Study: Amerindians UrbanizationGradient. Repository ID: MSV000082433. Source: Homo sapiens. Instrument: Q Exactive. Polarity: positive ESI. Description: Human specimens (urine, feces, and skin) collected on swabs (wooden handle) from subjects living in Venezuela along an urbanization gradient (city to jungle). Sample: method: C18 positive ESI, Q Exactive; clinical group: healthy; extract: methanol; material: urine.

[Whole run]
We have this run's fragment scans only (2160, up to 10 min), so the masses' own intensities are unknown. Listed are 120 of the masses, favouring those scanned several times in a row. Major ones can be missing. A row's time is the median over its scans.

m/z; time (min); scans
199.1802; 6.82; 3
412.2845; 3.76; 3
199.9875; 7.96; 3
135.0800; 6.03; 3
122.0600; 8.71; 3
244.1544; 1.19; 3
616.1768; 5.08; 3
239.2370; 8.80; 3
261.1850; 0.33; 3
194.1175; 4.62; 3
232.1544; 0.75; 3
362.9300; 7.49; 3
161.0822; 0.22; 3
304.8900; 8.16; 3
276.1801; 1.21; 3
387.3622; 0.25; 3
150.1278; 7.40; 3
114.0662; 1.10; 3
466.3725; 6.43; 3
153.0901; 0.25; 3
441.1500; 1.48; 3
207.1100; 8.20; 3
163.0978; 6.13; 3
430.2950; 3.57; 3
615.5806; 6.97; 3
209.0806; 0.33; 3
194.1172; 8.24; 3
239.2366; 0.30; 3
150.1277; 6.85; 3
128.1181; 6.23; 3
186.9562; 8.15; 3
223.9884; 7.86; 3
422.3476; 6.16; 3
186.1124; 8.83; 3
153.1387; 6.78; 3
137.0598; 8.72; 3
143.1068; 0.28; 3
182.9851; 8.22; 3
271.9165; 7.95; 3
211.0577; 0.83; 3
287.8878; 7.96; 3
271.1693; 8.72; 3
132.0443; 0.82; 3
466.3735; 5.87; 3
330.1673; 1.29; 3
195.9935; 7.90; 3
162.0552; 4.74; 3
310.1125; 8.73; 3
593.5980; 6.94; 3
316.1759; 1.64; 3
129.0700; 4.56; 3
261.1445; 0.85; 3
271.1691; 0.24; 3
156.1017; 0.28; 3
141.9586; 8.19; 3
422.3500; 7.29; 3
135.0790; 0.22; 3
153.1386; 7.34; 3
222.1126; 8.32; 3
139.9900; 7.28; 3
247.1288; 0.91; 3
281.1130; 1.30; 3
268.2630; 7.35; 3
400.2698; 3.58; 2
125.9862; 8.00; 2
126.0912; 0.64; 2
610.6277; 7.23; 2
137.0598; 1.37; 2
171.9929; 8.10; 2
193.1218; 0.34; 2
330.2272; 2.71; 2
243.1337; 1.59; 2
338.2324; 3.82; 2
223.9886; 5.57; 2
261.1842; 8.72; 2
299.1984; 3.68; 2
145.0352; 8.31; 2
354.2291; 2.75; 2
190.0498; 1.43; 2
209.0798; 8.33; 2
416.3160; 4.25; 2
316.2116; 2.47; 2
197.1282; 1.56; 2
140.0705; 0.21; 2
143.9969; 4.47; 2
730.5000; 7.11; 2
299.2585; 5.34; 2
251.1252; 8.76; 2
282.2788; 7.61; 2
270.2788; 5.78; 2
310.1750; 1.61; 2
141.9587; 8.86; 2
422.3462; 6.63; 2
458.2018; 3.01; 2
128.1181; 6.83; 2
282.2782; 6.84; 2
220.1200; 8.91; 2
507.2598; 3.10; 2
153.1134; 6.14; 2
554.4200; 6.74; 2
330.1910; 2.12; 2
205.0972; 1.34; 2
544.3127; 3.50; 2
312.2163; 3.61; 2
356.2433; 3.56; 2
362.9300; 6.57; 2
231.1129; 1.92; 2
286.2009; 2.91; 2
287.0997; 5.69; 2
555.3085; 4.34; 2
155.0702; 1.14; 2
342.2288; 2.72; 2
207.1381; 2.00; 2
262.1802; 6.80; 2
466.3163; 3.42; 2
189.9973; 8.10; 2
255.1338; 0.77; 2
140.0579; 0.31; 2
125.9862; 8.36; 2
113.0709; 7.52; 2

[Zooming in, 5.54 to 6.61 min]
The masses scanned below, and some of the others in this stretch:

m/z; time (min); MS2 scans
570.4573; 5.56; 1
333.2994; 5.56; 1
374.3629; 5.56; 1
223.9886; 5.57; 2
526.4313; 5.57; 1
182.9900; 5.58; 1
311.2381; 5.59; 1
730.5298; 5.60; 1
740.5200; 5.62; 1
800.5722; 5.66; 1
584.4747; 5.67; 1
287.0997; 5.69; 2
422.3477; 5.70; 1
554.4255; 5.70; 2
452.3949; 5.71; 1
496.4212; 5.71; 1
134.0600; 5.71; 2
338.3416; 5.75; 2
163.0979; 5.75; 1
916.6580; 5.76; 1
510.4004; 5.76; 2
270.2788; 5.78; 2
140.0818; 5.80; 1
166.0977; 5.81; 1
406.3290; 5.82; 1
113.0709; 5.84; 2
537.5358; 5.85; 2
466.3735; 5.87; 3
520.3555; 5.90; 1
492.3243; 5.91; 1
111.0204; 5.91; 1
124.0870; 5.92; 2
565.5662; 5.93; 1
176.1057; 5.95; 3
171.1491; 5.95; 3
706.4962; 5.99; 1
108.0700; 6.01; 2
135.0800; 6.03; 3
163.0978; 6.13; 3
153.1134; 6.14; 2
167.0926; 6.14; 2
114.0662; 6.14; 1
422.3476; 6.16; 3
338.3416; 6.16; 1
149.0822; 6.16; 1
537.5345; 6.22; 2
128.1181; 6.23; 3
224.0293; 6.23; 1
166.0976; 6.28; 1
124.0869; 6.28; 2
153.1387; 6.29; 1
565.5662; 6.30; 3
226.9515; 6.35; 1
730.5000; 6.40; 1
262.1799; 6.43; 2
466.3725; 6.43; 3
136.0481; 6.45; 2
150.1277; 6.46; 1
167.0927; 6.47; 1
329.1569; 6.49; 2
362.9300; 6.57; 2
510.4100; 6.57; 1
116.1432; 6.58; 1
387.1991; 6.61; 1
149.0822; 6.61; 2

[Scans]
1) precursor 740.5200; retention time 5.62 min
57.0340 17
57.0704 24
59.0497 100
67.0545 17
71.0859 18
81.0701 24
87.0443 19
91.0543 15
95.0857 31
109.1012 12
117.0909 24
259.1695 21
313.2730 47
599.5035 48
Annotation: Lipid: PE 36:4 (C41H74NO8P, [M+H]+).
Peaks: 599.5035: C39H67O4+; 313.2730: C19H37O3+; 259.1695: C17H23O2+; 117.0909: C6H13O2+; 109.1012: C8H13+; 95.0857: C7H11+; 91.0543: C7H7+; 87.0443: C4H7O2+; 81.0701: C6H9+; 71.0859: C5H11+; 67.0545: C5H7+; 59.0497: C3H7O+; 57.0704: C4H9+; 57.0340: C3H5O+

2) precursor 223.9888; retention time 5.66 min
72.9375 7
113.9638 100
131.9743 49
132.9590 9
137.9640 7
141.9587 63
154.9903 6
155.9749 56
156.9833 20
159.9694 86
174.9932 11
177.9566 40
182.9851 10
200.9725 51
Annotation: Reads as inorganic or metal-containing ion.

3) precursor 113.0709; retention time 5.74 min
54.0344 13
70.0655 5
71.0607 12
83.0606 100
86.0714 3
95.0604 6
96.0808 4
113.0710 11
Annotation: C5H9N2O+; most likely C5H8N2O as [M+H]+. No structure assigned.
Peaks: 113.0710: C5H9N2O+ (precursor); 95.0604: C5H7N2+ loss of H2O; 83.0606: C4H7N2+ loss of CH2O; 71.0607: C3H7N2+ loss of C2H2O; 70.0655: C4H8N+ loss of HNCO; 54.0344: C3H4N+ loss of C2H5NO

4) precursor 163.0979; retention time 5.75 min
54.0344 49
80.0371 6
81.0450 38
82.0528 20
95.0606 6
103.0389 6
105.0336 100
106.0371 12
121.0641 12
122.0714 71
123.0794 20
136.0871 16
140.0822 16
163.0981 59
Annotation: Ion formula C8H11N4+; adduct and structure open.
Peaks: 163.0981: C8H11N4+ (precursor); 136.0871: C7H10N3+ loss of HCN; 123.0794: C6H9N3+•; 122.0714: C6H8N3+ loss of C2H3N; 121.0641: C6H7N3+•; 95.0606: C5H7N2+ loss of C3H4N2; 81.0450: C4H5N2+ loss of C4H6N2; 54.0344: C3H4N+

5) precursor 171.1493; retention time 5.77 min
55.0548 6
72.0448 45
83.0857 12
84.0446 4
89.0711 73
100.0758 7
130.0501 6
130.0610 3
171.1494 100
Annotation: [M+H]+ of C9H18N2O; a weak lead is 3-Cyclohexyl-1,1-dimethylurea, CN(C)C(=O)NC1CCCCC1 or something close to it.
Structure candidates for C9H18N2O [M+H]+, most likely first: 3-Cyclohexyl-1,1-dimethylurea, CN(C)C(=O)NC1CCCCC1 (0.45); something else (0.55)
Peaks: 171.1494: C9H19N2O+ (precursor); 100.0758: C5H10NO+ loss of C4H9N; 89.0711: C3H9N2O+ loss of C6H10; 84.0446: C4H6NO+ loss of C5H13N; 83.0857: C6H11+ loss of C3H8N2O; 72.0448: C3H6NO+ loss of C6H13N; 55.0548: C4H7+

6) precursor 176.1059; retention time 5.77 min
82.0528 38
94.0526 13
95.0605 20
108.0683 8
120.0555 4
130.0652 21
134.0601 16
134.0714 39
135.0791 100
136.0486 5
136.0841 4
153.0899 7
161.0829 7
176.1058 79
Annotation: Best ion formula, uncertain: C11H14NO+. This spectrum alone may not be enough to confirm it.

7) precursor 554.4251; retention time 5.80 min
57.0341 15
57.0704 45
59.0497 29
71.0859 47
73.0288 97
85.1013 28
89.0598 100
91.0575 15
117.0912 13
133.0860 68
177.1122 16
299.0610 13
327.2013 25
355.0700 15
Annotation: C28H60NO9+; most likely C28H56O9 as [M+NH4]+. No structure assigned. This scan alone may not settle the call.
Structure candidates for C28H56O9 [M+NH4]+, most likely first: CCCCCCCCCCCCCC(=O)OCCOCCOCCOCCOCCOCCOCCO (0.21); something else (0.79)
Peaks: 327.2013: C14H31O8+; 177.1122: C8H17O4+; 133.0860: C6H13O3+; 117.0912: C6H13O2+; 89.0598: C4H9O2+; 85.1013: C6H13+; 73.0288: C3H5O2+; 71.0859: C5H11+; 59.0497: C3H7O+; 57.0704: C4H9+; 57.0341: C3H5O+

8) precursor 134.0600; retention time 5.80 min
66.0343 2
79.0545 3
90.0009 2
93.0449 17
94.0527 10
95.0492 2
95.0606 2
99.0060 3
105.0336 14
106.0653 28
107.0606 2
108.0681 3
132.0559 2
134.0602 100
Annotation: C8H8NO+; most likely C8H7NO as [M+H]+. No structure assigned.
Structure candidates for C8H7NO [M+H]+, most likely first: 2-Oxindole, O=C1Cc2ccccc2N1 (0.30); Isoindolin-1-one, OC1=NCc2ccccc21 (0.10); 3-hydroxyindole, Oc1c[nH]c2ccccc12 (0.09); something else (0.51)
Peaks: 134.0602: C8H8NO+ (precursor); 106.0653: C7H8N+ loss of CO; 105.0336: C7H5O+ loss of CH3N; 79.0545: C6H7+ loss of C2HNO; 66.0343: C4H4N+ loss of C4H4O

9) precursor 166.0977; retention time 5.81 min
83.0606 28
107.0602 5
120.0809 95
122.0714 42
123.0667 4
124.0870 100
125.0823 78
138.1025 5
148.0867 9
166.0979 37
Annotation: C8H12N3O+; most likely C8H11N3O as [M+H]+. No structure assigned.

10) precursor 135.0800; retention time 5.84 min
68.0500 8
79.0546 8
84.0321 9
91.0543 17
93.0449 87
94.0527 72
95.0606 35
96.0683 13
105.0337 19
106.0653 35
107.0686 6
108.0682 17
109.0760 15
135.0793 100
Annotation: Best ion formula, uncertain: C9H11O+. Possibly formed in the source.

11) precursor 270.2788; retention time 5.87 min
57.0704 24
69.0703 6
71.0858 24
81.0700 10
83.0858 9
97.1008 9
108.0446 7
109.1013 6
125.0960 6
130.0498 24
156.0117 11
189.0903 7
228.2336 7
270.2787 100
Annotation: Best ion formula, uncertain: C17H36NO+.
Peaks: 270.2787: C17H36NO+ (precursor); 125.0960: C8H13O+; 109.1013: C8H13+; 97.1008: C7H13+; 83.0858: C6H11+; 81.0700: C6H9+; 71.0858: C5H11+; 69.0703: C5H9+; 57.0704: C4H9+

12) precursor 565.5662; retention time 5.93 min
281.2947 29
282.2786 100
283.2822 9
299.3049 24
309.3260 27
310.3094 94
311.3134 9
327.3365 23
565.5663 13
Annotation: Likely N-[2-(hexadecanoylamino)ethyl]octadecanamide, CCCCCCCCCCCCCCCCCC(=O)NCCNC(=O)CCCCCCCCCCCCCCC or a close isomer (C36H72N2O2, [M+H]+). Class: Fatty Acyls.
Peaks: 565.5663: C36H73N2O2+ (precursor); 327.3365: C20H43N2O+; 310.3094: C20H40NO+; 309.3260: C20H41N2+; 299.3049: C18H39N2O+; 282.2786: C18H36NO+; 281.2947: C18H37N2+

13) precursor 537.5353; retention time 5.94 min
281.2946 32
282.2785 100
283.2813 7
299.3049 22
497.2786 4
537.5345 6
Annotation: [M+H]+ of C34H68N2O2; a weak lead is N-[2-(hexadecanoylamino)ethyl]hexadecanamide, CCCCCCCCCCCCCCCC(=O)NCCNC(=O)CCCCCCCCCCCCCCC or something close to it. Class: Fatty Acyls.
Peaks: 537.5345: C34H69N2O2+ (precursor); 299.3049: C18H39N2O+; 282.2785: C18H36NO+; 281.2946: C18H37N2+

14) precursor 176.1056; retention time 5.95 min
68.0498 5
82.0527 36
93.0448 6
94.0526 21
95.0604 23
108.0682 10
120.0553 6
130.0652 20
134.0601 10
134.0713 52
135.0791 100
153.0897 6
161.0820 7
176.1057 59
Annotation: Best ion formula, uncertain: C9H15NNaO+. Another ion of the same compound would help confirm this.

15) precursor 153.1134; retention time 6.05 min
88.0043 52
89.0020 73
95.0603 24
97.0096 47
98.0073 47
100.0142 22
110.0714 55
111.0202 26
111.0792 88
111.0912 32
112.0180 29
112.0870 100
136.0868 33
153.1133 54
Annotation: Ion formula C7H13N4+; adduct and structure open. This scan alone may not settle the call.
Peaks: 153.1133: C7H13N4+ (precursor); 136.0868: C7H10N3+ loss of NH3; 112.0870: C5H10N3+ loss of C2H3N; 111.0912: C6H11N2+ loss of CH2N2; 110.0714: C5H8N3+ loss of C2H5N; 95.0603: C5H7N2+ loss of C2H6N2

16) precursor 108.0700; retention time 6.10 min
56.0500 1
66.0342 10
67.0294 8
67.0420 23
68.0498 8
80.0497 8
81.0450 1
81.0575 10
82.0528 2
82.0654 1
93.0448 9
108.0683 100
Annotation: By mass alone: 93.0448 C5H5N2+, 81.0450 C4H5N2+, 80.0497 C5H6N+, 68.0498 C4H6N+, 67.0294 C3H3N2+, 66.0342 C4H4N+.

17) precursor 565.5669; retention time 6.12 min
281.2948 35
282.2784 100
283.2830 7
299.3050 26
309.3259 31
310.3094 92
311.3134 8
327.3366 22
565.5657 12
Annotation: Likely N-[2-(hexadecanoylamino)ethyl]octadecanamide, CCCCCCCCCCCCCCCCCC(=O)NCCNC(=O)CCCCCCCCCCCCCCC or a close isomer (C36H72N2O2, [M+H]+). Class: Fatty Acyls.
Peaks: 565.5657: C36H73N2O2+ (precursor); 327.3366: C20H43N2O+; 310.3094: C20H40NO+; 309.3259: C20H41N2+; 299.3050: C18H39N2O+; 282.2784: C18H36NO+; 281.2948: C18H37N2+

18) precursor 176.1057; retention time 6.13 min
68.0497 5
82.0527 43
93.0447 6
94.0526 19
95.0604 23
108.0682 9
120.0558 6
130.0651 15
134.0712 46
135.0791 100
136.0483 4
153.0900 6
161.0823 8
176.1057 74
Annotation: Precursor loses C2H6O to 130.0651. By mass alone: 161.0823 C8H9N4+, 134.0712 C7H8N3+, 130.0651 C9H8N+.

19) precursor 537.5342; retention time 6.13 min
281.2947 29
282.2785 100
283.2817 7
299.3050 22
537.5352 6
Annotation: [M+H]+ of C34H68N2O2; a weak lead is N-[2-(hexadecanoylamino)ethyl]hexadecanamide, CCCCCCCCCCCCCCCC(=O)NCCNC(=O)CCCCCCCCCCCCCCC or something close to it. Class: Fatty Acyls.
Peaks: 537.5352: C34H69N2O2+ (precursor); 299.3050: C18H39N2O+; 282.2785: C18H36NO+; 281.2947: C18H37N2+

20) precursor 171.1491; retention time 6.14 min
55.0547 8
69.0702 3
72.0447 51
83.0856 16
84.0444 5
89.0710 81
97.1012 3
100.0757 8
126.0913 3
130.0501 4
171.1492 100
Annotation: [M+H]+ of C9H18N2O; a weak lead is 3-Cyclohexyl-1,1-dimethylurea, CN(C)C(=O)NC1CCCCC1 or something close to it.
Structure candidates for C9H18N2O [M+H]+, most likely first: 3-Cyclohexyl-1,1-dimethylurea, CN(C)C(=O)NC1CCCCC1 (0.46); something else (0.54)
Peaks: 171.1492: C9H19N2O+ (precursor); 100.0757: C5H10NO+ loss of C4H9N; 89.0710: C3H9N2O+ loss of C6H10; 84.0444: C4H6NO+ loss of C5H13N; 83.0856: C6H11+ loss of C3H8N2O; 72.0447: C3H6NO+ loss of C6H13N; 55.0547: C4H7+

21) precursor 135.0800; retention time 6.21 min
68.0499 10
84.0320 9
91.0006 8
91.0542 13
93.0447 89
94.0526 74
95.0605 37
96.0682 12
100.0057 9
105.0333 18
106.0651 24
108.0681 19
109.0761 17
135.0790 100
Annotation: Best ion formula, uncertain: C9H11O+. Possibly formed in the source.

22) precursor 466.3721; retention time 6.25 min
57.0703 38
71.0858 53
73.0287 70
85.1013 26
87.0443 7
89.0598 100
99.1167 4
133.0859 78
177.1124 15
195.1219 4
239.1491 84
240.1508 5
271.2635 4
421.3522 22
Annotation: C24H52NO7+; most likely C24H48O7 as [M+NH4]+. No structure assigned. Class: Carboxylic acids and derivatives. This scan alone may not settle the call.
Structure candidates for C24H48O7 [M+NH4]+, most likely first: CCCCCCCCCCCCCC(=O)OCCOCCOCCOCCOCCO (0.05); CCCCCCCCCCCCCOCCOCCOCCOCCOCCOC=O (in silico) (0.05); CCCCCCCCCCCCOCCOCCOCCOCCOCCOC(C)=O (0.03); something else (0.87)
Peaks: 421.3522: C23H49O6+ loss of CH3NO; 271.2635: C17H35O2+; 239.1491: C10H23O6+; 195.1219: C8H19O5+; 99.1167: C7H15+; 87.0443: C4H7O2+; 85.1013: C6H13+; 73.0287: C3H5O2+; 71.0858: C5H11+; 57.0703: C4H9+

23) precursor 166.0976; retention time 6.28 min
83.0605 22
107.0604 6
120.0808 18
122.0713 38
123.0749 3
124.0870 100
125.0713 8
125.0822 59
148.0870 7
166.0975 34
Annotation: C8H12N3O+; most likely C8H11N3O as [M+H]+. No structure assigned.
Structure candidates for C8H11N3O [M+H]+, most likely first: N-(2,5-dimethylpyrimidin-4-yl)acetamide, CC(=O)Nc1nc(C)ncc1C (in silico) (0.09); CC(=O)Nc1cnc(C)nc1C (in silico) (0.04); CC(=O)Nc1nc(C)cnc1C (in silico) (0.04); something else (0.83)
Peaks: 166.0975: C8H12N3O+ (precursor); 148.0870: C8H10N3+ loss of H2O; 125.0713: C6H9N2O+ loss of C2H3N; 124.0870: C6H10N3+ loss of C2H2O; 122.0713: C6H8N3+ loss of C2H4O; 107.0604: C6H7N2+ loss of C2H5NO; 83.0605: C4H7N2+ loss of C4H5NO

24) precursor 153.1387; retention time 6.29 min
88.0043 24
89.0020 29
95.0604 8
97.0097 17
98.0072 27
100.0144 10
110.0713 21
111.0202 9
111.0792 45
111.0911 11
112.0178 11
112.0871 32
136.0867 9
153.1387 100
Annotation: Best ion formula, uncertain: C9H17N2+. Another ion of the same compound would help confirm this. Some main peaks are unassigned, so the spectrum may be mixed.

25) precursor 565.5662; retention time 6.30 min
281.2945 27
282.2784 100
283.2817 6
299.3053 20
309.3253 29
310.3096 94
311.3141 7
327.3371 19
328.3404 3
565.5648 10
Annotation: Likely N-[2-(hexadecanoylamino)ethyl]octadecanamide, CCCCCCCCCCCCCCCCCC(=O)NCCNC(=O)CCCCCCCCCCCCCCC or a close isomer (C36H72N2O2, [M+H]+). Class: Fatty Acyls.
Peaks: 565.5648: C36H73N2O2+ (precursor); 327.3371: C20H43N2O+; 310.3096: C20H40NO+; 309.3253: C20H41N2+; 299.3053: C18H39N2O+; 282.2784: C18H36NO+; 281.2945: C18H37N2+

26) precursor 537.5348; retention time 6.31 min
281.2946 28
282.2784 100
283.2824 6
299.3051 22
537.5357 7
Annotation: [M+H]+ of C34H68N2O2; a weak lead is N-[2-(hexadecanoylamino)ethyl]hexadecanamide, CCCCCCCCCCCCCCCC(=O)NCCNC(=O)CCCCCCCCCCCCCCC or something close to it. Class: Fatty Acyls.
Peaks: 537.5357: C34H69N2O2+ (precursor); 299.3051: C18H39N2O+; 282.2784: C18H36NO+; 281.2946: C18H37N2+

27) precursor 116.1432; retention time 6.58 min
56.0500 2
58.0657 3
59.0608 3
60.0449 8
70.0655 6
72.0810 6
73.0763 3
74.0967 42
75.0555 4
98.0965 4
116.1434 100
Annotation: C7H18N+; most likely C7H17N as [M+H]+. No structure assigned. Class: Organonitrogen compounds.
Structure candidates for C7H17N [M+H]+, most likely first: N,N-diethylpropan-2-amine, CCN(CC)C(C)C (0.05); CCCN(CC)CC (0.05); something else (0.90)
Peaks: 116.1434: C7H18N+ (precursor); 74.0967: C4H12N+ loss of C3H6; 72.0810: C4H10N+ loss of C3H8; 58.0657: C3H8N+ loss of C4H10

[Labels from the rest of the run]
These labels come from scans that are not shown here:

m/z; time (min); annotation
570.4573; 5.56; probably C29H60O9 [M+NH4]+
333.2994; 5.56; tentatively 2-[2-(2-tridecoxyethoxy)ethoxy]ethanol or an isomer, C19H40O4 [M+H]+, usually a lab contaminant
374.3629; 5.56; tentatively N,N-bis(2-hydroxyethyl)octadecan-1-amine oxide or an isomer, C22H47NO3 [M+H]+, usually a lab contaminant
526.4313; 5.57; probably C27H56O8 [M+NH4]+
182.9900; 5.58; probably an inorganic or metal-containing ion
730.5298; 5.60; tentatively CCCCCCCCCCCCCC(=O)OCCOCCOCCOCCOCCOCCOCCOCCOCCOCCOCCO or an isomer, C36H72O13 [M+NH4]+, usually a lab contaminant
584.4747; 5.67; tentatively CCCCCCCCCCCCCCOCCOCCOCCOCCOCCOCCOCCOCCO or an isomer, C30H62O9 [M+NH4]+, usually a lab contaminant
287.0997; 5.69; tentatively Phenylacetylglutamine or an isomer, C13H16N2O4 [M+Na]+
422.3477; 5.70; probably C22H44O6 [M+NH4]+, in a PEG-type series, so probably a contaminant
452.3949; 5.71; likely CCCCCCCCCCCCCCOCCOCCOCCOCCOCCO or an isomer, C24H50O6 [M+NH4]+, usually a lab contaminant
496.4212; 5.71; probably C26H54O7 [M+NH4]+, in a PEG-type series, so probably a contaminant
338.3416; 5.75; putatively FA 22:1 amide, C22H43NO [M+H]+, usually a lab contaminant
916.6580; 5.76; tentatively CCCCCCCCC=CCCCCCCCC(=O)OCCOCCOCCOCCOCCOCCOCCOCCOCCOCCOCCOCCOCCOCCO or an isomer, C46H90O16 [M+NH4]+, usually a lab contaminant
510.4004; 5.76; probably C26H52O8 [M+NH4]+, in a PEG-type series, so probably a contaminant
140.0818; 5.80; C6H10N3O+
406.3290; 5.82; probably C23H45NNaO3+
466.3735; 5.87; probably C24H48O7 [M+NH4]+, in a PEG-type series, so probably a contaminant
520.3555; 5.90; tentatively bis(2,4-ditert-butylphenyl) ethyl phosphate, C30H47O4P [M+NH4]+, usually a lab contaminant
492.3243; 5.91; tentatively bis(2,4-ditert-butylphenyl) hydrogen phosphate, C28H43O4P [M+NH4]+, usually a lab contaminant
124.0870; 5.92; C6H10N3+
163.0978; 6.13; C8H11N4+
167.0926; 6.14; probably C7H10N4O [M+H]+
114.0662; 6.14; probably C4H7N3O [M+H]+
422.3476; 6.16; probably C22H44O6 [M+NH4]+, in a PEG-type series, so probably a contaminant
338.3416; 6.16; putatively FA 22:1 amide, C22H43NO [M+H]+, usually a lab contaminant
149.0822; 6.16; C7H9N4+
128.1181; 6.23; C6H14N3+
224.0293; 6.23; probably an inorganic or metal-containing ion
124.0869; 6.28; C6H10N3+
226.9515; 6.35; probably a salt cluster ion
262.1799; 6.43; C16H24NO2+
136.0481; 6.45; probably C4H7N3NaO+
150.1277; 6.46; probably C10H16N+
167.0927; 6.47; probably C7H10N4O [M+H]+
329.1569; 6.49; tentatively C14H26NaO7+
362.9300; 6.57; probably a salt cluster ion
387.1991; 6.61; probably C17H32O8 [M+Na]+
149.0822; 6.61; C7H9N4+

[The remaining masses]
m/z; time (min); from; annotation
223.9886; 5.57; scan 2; probably an inorganic or metal-containing ion
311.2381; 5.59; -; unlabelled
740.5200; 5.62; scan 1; PE 36:4, C41H74NO8P [M+H]+
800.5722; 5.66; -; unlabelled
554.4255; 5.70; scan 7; probably C28H56O9 [M+NH4]+, in a PEG-type series, so probably a contaminant
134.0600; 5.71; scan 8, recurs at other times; probably C8H7NO [M+H]+ (perhaps background, or a peak's tail)
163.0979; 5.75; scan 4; C8H11N4+
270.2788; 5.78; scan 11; tentatively C17H36NO+
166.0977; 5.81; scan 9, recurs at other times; probably C8H11N3O [M+H]+ (perhaps background, or a peak's tail)
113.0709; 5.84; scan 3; probably C5H8N2O [M+H]+
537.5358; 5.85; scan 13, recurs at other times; tentatively N-[2-(hexadecanoylamino)ethyl]hexadecanamide or an isomer, C34H68N2O2 [M+H]+, usually a lab contaminant (perhaps background, or a peak's tail)
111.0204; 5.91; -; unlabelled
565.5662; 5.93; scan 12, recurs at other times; likely N-[2-(hexadecanoylamino)ethyl]octadecanamide or an isomer, C36H72N2O2 [M+H]+, usually a lab contaminant (perhaps background, or a peak's tail)
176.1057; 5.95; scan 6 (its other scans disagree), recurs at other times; tentatively C11H14NO+ (perhaps background, or a peak's tail)
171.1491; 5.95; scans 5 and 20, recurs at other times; tentatively 3-Cyclohexyl-1,1-dimethylurea or an isomer, C9H18N2O [M+H]+ (perhaps background, or a peak's tail)
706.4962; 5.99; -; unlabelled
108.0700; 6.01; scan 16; unlabelled
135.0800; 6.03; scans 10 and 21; tentatively C9H11O+
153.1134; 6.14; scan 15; probably C7H13N4+
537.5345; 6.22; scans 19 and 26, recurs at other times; tentatively N-[2-(hexadecanoylamino)ethyl]hexadecanamide or an isomer, C34H68N2O2 [M+H]+, usually a lab contaminant (perhaps background, or a peak's tail)
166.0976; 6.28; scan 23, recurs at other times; probably C8H11N3O [M+H]+ (perhaps background, or a peak's tail)
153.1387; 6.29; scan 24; tentatively C9H17N2+ (the spectrum may be mixed)
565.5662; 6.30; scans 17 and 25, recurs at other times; likely N-[2-(hexadecanoylamino)ethyl]octadecanamide or an isomer, C36H72N2O2 [M+H]+, usually a lab contaminant (perhaps background, or a peak's tail)
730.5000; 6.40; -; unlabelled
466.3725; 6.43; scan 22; probably C24H48O7 [M+NH4]+, in a PEG-type series, so probably a contaminant
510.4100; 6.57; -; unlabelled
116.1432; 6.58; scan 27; probably C7H17N [M+H]+